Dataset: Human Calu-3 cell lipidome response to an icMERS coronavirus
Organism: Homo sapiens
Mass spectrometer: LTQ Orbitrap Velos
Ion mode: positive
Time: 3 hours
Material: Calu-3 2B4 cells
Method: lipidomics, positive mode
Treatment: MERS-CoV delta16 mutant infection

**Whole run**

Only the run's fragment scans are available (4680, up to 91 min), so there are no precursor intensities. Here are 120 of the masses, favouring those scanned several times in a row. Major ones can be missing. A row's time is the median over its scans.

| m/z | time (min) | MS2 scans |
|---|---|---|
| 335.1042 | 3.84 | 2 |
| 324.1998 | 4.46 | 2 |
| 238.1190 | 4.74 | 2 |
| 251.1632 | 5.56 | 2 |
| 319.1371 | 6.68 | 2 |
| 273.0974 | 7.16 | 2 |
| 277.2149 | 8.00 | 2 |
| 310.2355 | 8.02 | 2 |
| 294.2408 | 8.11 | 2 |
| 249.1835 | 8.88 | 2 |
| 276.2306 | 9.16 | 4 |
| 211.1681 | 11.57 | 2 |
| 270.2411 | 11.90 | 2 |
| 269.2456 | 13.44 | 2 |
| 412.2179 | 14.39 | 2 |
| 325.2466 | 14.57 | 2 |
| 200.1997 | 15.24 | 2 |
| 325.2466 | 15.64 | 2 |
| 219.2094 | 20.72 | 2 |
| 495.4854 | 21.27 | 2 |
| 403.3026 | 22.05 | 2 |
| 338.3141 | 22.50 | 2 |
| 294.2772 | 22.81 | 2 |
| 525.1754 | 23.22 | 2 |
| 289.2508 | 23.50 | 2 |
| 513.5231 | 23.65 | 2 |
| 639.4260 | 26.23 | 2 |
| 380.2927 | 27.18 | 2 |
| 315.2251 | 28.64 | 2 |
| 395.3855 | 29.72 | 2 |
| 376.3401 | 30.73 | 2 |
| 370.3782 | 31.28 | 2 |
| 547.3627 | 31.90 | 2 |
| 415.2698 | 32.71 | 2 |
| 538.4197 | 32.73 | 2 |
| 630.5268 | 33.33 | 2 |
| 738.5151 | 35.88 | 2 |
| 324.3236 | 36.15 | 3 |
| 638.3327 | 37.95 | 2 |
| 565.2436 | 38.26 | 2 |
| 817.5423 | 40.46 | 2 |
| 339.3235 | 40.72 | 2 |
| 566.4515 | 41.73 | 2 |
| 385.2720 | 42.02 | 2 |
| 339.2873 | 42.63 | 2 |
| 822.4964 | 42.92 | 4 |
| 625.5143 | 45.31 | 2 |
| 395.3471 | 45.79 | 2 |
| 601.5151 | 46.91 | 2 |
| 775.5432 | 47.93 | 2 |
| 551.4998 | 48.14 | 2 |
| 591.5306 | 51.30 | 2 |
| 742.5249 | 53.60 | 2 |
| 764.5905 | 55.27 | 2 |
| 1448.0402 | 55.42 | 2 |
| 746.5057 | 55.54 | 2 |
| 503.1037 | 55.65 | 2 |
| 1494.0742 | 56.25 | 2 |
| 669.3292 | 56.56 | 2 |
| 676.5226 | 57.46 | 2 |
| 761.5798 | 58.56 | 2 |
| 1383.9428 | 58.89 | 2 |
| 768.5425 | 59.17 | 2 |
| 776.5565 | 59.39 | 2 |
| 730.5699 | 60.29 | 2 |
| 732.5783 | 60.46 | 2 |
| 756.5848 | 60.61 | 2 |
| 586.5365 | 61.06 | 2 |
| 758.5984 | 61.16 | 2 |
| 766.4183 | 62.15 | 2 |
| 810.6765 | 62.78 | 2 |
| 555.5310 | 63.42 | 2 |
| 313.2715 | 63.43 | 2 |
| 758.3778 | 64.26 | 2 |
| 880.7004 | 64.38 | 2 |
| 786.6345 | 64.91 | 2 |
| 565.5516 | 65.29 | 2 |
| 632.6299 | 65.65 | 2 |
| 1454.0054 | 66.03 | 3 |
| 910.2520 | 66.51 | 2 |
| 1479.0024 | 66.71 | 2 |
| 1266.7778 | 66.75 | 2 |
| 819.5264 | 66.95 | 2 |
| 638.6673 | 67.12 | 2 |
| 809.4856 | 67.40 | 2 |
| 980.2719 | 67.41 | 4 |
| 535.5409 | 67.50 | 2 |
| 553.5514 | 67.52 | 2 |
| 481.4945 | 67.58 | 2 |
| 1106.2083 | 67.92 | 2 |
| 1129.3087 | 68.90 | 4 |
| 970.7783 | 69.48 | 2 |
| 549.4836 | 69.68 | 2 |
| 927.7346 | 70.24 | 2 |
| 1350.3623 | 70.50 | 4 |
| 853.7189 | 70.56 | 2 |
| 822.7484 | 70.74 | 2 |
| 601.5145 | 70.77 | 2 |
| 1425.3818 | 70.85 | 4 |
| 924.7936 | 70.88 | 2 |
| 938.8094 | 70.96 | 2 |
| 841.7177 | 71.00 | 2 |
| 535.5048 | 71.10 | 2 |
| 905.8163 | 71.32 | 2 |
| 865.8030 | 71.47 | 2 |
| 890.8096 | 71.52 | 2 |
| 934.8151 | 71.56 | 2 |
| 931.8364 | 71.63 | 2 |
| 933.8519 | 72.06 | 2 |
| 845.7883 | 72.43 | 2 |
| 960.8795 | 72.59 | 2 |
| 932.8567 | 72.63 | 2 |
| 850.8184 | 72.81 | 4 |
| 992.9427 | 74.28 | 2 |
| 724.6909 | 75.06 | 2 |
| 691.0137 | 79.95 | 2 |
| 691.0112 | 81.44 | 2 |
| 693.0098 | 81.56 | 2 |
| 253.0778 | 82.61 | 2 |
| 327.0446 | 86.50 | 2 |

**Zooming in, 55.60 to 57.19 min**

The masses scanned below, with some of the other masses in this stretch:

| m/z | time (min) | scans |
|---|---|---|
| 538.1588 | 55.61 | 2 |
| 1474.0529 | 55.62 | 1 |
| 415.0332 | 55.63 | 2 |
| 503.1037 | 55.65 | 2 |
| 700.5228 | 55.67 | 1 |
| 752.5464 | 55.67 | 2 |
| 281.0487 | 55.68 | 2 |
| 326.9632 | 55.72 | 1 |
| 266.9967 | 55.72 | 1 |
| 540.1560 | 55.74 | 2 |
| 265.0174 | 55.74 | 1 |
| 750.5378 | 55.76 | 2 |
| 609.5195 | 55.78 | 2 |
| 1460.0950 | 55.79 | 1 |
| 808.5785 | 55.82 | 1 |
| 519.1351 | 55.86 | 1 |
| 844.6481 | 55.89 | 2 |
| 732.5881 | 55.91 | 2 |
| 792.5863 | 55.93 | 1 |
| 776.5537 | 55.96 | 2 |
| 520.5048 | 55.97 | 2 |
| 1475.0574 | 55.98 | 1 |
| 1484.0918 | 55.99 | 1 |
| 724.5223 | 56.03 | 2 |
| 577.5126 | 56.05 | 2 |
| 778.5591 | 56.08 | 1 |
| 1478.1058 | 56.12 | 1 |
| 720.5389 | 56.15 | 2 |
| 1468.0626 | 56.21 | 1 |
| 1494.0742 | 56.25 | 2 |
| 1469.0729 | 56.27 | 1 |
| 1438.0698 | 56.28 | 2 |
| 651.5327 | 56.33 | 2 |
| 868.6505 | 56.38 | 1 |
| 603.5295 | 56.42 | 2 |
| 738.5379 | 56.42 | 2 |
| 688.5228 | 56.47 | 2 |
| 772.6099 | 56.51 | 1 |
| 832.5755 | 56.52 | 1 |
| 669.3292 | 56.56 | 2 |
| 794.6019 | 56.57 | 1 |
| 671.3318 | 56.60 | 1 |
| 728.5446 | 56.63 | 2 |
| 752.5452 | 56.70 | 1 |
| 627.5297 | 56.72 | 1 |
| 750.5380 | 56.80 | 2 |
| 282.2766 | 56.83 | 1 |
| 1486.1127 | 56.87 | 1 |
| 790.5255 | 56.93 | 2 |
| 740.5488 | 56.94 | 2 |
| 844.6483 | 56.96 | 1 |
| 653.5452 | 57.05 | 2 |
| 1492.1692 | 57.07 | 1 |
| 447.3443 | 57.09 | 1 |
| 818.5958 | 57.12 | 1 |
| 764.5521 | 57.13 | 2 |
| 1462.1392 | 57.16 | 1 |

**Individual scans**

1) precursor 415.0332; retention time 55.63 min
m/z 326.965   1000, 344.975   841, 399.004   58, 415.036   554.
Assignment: Reads as inorganic or metal-containing ion. Confidence 0.80.

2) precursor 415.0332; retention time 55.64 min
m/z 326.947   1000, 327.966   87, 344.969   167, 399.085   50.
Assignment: Reads as inorganic or metal-containing ion. This scan alone may not settle the call. Confidence 0.78.

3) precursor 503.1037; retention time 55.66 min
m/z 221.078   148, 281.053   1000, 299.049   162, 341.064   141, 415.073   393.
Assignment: Reads as siloxane background ion. This scan alone may not settle the call. Confidence 0.93.

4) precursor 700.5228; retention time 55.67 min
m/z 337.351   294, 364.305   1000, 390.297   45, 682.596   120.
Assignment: Tentative composition C39H75NO7P+.

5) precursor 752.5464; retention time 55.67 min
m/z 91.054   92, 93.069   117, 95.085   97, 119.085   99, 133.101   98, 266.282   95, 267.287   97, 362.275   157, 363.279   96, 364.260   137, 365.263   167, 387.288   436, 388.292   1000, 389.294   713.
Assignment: Small ions: 133.101 C10H13+, 119.085 C9H11+, 95.085 C7H11+, 93.069 C7H9+, 91.054 C7H7+.

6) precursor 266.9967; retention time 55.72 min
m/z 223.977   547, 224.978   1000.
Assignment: Reads as inorganic or metal-containing ion. This scan alone may not settle the call. Confidence 0.78.

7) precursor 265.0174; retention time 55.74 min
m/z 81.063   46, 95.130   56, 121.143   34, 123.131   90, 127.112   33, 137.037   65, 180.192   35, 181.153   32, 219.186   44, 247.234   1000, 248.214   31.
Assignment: Reads as inorganic or metal-containing ion. This scan alone may not settle the call. Confidence 0.78.

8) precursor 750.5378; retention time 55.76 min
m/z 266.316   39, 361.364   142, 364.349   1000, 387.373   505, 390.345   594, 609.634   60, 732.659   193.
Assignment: The ion is C43H77NO7P+. This scan alone may not settle the call. Much of the strong signal is not assigned to this ion.

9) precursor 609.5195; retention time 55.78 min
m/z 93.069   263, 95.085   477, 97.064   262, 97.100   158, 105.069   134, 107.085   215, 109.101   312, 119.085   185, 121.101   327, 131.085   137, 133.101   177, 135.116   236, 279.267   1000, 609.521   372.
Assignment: Tentative formulas, best first: C41H69O3+, score 0.79. If right, neutral C41H68O3, [M+H]+. Assuming C41H69O3+: fragment formulas: 279.267 C19H35O+, 135.116 C10H15+, 133.101 C10H13+, 131.085 C10H11+, 121.101 C9H13+, 119.085 C9H11+, 109.101 C8H13+, 107.085 C8H11+, 105.069 C8H9+, 97.100 C7H13+, 97.064 C6H9O+, 95.085 C7H11+, 93.069 C7H9+.

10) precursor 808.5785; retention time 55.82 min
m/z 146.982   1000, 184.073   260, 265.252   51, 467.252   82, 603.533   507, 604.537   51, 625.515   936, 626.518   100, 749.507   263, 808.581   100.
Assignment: The ion is C44H84NNaO8P+. Confidence 0.95. Class: Glycerophospholipids.
Assigned peaks: 146.982: C2H5NaO4P+; 265.252: C18H33O+; 467.252: C23H41NaO6P+; 749.507: C41H75NaO8P+ loss of C3H9N; 808.581: C44H84NNaO8P+ (precursor)

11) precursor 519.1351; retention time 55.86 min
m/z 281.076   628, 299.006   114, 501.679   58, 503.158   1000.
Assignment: Reads as siloxane background ion. This scan alone may not settle the call. Confidence 0.93.

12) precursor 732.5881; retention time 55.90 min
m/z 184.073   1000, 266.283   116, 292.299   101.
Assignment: Likely the lipid PC O-33:1 (C41H82NO7P, [M+H]+). Confidence 0.72.
Assigned peaks: 184.073: C5H15NO4P+; 266.283: C18H36N+; 292.299: C20H38N+

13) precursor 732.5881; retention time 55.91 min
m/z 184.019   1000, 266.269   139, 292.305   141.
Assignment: Tentative composition C41H83NO7P+. This scan alone may not settle the call. Much of the strong signal is not assigned to this ion.

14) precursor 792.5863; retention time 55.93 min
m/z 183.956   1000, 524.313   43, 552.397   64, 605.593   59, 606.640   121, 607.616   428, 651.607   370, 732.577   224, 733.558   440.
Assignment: Tentative composition C46H83NO7P+. This scan alone may not settle the call. Confidence 0.77.
Assigned peaks: 524.313: C28H47NO6P+; 607.616: C44H79+ loss of C2H4NO7P; 651.607: C45H79O2+ loss of CH4NO5P

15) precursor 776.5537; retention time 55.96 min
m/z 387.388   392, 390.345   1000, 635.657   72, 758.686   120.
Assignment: Elutes with scan 12, and the two masses fit one molecule, C41H82NO7P, as [M+H]+ there and [M+2Na-H]+ here. Without that clue: Tentative composition C45H79NO7P+. This scan alone may not settle the call.

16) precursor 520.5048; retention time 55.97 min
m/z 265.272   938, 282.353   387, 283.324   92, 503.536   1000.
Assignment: Tentative composition C34H66NO2+. Much of the strong signal is not assigned to this ion.

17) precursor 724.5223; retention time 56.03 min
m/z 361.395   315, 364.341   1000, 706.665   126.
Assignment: The ion is C41H75NO7P+. This scan alone may not settle the call. Much of the strong signal is not assigned to this ion.

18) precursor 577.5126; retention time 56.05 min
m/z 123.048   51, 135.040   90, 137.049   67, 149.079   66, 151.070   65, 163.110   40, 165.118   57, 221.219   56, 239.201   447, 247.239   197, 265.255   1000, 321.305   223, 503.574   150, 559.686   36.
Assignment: Tentative composition C37H69O4+. This scan alone may not settle the call.

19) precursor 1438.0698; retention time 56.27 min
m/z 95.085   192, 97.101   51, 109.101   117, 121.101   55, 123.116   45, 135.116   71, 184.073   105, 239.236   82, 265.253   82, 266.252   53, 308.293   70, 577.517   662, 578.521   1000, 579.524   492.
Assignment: Small ions: 135.116 C10H15+, 121.101 C9H13+, 109.101 C8H13+, 97.101 C7H13+, 95.085 C7H11+.

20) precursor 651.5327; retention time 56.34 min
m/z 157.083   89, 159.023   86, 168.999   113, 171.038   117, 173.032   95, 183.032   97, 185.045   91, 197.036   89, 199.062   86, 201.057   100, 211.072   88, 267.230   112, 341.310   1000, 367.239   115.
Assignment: The ion is C43H71O4+. This scan alone may not settle the call. Much of the strong signal is not assigned to this ion.

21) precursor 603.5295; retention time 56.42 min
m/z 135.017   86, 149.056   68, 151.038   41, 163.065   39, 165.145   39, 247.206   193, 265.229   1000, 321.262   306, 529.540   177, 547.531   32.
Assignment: The ion is C39H71O4+. This scan alone may not settle the call.

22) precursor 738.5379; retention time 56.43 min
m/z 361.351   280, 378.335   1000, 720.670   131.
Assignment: The ion is C42H77NO7P+. Confidence 0.98. Class: Glycerophospholipids. This scan alone may not settle the call.
Assigned peaks: 378.335: C24H44NO2+

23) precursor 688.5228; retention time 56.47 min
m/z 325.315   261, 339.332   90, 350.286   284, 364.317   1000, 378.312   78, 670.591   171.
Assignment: The ion is C38H75NO7P+. This scan alone may not settle the call. Much of the strong signal is not assigned to this ion.

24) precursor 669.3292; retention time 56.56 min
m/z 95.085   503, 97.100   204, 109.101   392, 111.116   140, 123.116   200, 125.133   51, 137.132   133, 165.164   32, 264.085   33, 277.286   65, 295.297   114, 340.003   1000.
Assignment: Small ions: 137.132 C10H17+, 125.133 C9H17+, 123.116 C9H15+, 111.116 C8H15+, 109.101 C8H13+, 97.100 C7H13+, 95.085 C7H11+.

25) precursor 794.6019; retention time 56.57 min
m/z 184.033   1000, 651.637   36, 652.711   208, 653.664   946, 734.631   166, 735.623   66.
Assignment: Tentative composition C46H85NO7P+. This scan alone may not settle the call. Much of the strong signal is not assigned to this ion.

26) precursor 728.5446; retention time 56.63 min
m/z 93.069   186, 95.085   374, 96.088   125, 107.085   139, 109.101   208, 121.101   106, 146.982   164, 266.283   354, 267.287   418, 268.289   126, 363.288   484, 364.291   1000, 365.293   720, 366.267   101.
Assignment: Small ions: 121.101 C9H13+, 109.101 C8H13+, 107.085 C8H11+, 95.085 C7H11+, 93.069 C7H9+.

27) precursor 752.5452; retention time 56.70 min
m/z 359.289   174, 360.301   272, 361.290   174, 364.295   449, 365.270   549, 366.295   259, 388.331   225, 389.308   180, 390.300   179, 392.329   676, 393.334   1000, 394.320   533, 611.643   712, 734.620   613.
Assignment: Tentative composition C43H77NO7P+. The selected precursor is its M+2 isotope peak. Confidence 0.64.

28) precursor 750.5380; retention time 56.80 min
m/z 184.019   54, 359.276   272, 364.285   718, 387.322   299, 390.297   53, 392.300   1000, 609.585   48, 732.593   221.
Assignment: Tentative composition C43H77NO7P+. This scan alone may not settle the call.

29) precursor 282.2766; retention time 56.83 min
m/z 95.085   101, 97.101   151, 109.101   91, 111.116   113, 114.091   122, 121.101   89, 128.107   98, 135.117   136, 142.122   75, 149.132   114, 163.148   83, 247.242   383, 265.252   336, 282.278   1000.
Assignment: A weak lead: FA 18:1 amide, C18H35NO, [M+H]+. Confidence 0.61.
Assigned peaks: 95.085: C7H11+ loss of C11H25NO; 97.101: C7H13+ loss of C11H23NO; 109.101: C8H13+ loss of C10H23NO; 111.116: C8H15+ loss of C10H21NO; 114.091: C6H12NO+ loss of C12H24; 121.101: C9H13+; 128.107: C7H14NO+ loss of C11H22; 135.117: C10H15+; 142.122: C8H16NO+ loss of C10H20; 149.132: C11H17+; 247.242: C18H31+ loss of H2O + NH3; 265.252: C18H33O+ loss of NH3; 282.278: C18H36NO+ (precursor)

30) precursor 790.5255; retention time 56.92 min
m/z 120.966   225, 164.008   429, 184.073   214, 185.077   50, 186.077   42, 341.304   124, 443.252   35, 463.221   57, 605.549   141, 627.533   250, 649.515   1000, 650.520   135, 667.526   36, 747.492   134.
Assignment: Ion C43H78NNaO8P+, likely [M+Na]+ of C43H78NO8P; structure open. Confidence 0.82. Class: Glycerophospholipids.
Assigned peaks: 164.008: C2H8NNaO4P+; 341.304: C21H41O3+; 463.221: C23H37NaO6P+; 747.492: C41H73NaO8P+ loss of C2H5N

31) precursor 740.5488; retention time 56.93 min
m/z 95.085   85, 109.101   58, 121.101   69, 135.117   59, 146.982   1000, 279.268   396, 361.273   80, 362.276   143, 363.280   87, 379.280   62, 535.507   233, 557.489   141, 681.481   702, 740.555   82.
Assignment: Ion C40H80NNaO7P+, likely [M+Na]+ of C40H80NO7P; structure open. Confidence 0.87. Class: Glycerophospholipids.
Assigned peaks: 95.085: C7H11+; 109.101: C8H13+; 121.101: C9H13+; 135.117: C10H15+; 146.982: C2H5NaO4P+; 279.268: C19H35O+; 361.273: C23H37O3+; 379.280: C21H40NaO4+; 535.507: C35H67O3+; 681.481: C37H71NaO7P+ loss of C3H9N; 740.555: C40H80NNaO7P+ (precursor)

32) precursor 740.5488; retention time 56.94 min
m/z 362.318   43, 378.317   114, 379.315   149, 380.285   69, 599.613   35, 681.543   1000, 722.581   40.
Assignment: Ion C40H80NNaO7P+, likely [M+Na]+ of C40H80NO7P; structure open. Confidence 0.82. Class: Glycerophospholipids. This scan alone may not settle the call.

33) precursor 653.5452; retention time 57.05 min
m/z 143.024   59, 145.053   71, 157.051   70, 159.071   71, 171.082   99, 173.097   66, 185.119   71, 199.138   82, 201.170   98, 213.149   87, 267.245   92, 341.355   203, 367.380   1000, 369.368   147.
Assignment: The ion is C43H73O4+. This scan alone may not settle the call.

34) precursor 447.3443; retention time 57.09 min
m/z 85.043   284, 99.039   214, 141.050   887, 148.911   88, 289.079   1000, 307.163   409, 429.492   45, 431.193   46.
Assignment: Tentative composition C28H47O4+. This scan alone may not settle the call. Much of the strong signal is not assigned to this ion.

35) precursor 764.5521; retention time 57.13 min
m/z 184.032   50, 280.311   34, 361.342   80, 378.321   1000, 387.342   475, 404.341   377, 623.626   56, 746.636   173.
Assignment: The ion is C44H79NO7P+. This scan alone may not settle the call.

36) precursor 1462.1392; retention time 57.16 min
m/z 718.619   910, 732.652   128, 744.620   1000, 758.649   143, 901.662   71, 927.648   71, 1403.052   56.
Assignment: Tentative composition C80H164N2NaO14P2+. Another ion of the same compound would help confirm this. Much of the strong signal is not assigned to this ion.

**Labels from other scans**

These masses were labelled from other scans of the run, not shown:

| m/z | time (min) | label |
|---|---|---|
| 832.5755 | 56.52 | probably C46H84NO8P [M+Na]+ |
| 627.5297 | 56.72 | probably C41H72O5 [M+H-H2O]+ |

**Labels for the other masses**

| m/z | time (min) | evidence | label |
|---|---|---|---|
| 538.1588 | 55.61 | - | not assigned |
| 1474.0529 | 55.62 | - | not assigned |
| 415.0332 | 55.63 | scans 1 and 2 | probably an inorganic or metal-containing ion |
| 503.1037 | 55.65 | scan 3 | probably a siloxane background ion |
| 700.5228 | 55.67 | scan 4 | tentatively C39H75NO7P+ |
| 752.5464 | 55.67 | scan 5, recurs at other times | not assigned (perhaps background, or a peak's tail) |
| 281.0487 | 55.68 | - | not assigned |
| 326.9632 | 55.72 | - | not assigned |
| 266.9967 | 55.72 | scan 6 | probably an inorganic or metal-containing ion |
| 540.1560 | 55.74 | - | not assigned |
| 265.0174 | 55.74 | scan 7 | probably an inorganic or metal-containing ion |
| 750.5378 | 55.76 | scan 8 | probably C43H77NO7P+ (the spectrum may be mixed) |
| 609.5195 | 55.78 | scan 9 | not assigned |
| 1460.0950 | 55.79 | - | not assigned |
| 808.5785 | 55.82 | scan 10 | C44H84NNaO8P+ |
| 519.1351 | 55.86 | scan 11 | probably a siloxane background ion |
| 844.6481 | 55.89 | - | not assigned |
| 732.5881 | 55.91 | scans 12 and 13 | likely PC O-33:1, C41H82NO7P [M+H]+ |
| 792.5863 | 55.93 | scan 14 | tentatively C46H83NO7P+ |
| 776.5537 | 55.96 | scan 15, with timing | tentatively C45H79NO7P+, though it may just be [M+2Na-H]+ of the molecule that gives 732.5881 (likely PC O-33:1) |
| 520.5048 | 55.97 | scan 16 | tentatively C34H66NO2+ (the spectrum may be mixed) |
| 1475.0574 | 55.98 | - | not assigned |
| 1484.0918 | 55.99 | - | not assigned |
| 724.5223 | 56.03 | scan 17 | probably C41H75NO7P+ (the spectrum may be mixed) |
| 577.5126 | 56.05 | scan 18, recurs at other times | tentatively C37H69O4+ (perhaps background, or a peak's tail) |
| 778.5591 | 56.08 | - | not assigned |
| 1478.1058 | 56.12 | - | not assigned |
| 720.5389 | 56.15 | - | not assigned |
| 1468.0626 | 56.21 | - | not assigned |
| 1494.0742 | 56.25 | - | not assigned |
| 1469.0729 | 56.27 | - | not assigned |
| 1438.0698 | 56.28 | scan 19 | not assigned |
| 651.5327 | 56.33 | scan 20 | probably C43H71O4+ (the spectrum may be mixed) |
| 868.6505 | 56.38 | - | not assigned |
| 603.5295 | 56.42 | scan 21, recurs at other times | probably C39H71O4+ (perhaps background, or a peak's tail) |
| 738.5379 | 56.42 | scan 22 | probably C42H77NO7P+ |
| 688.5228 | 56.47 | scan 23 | probably C38H75NO7P+ (the spectrum may be mixed) |
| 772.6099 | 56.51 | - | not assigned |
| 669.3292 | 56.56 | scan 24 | not assigned |
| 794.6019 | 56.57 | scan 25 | tentatively C46H85NO7P+ (the spectrum may be mixed) |
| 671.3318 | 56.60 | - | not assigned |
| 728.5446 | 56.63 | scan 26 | not assigned |
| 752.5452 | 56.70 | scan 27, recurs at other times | perhaps an isotope peak of C43H77NO7P+ (perhaps background, or a peak's tail) |
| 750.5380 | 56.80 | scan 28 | tentatively C43H77NO7P+ |
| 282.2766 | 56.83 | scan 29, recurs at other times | tentatively FA 18:1 amide, C18H35NO [M+H]+, usually a lab contaminant (perhaps background, or a peak's tail) |
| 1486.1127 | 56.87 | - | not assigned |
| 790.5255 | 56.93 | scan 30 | probably C43H78NO8P [M+Na]+ |
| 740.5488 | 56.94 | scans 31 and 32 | probably C40H80NO7P [M+Na]+ |
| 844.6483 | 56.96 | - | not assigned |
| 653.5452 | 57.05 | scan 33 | probably C43H73O4+ |
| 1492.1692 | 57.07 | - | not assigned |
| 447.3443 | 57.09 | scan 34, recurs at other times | tentatively C28H47O4+ (the spectrum may be mixed) (perhaps background, or a peak's tail) |
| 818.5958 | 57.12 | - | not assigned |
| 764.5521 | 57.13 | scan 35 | probably C44H79NO7P+ |
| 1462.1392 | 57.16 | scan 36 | tentatively C80H164N2NaO14P2+ (the spectrum may be mixed) |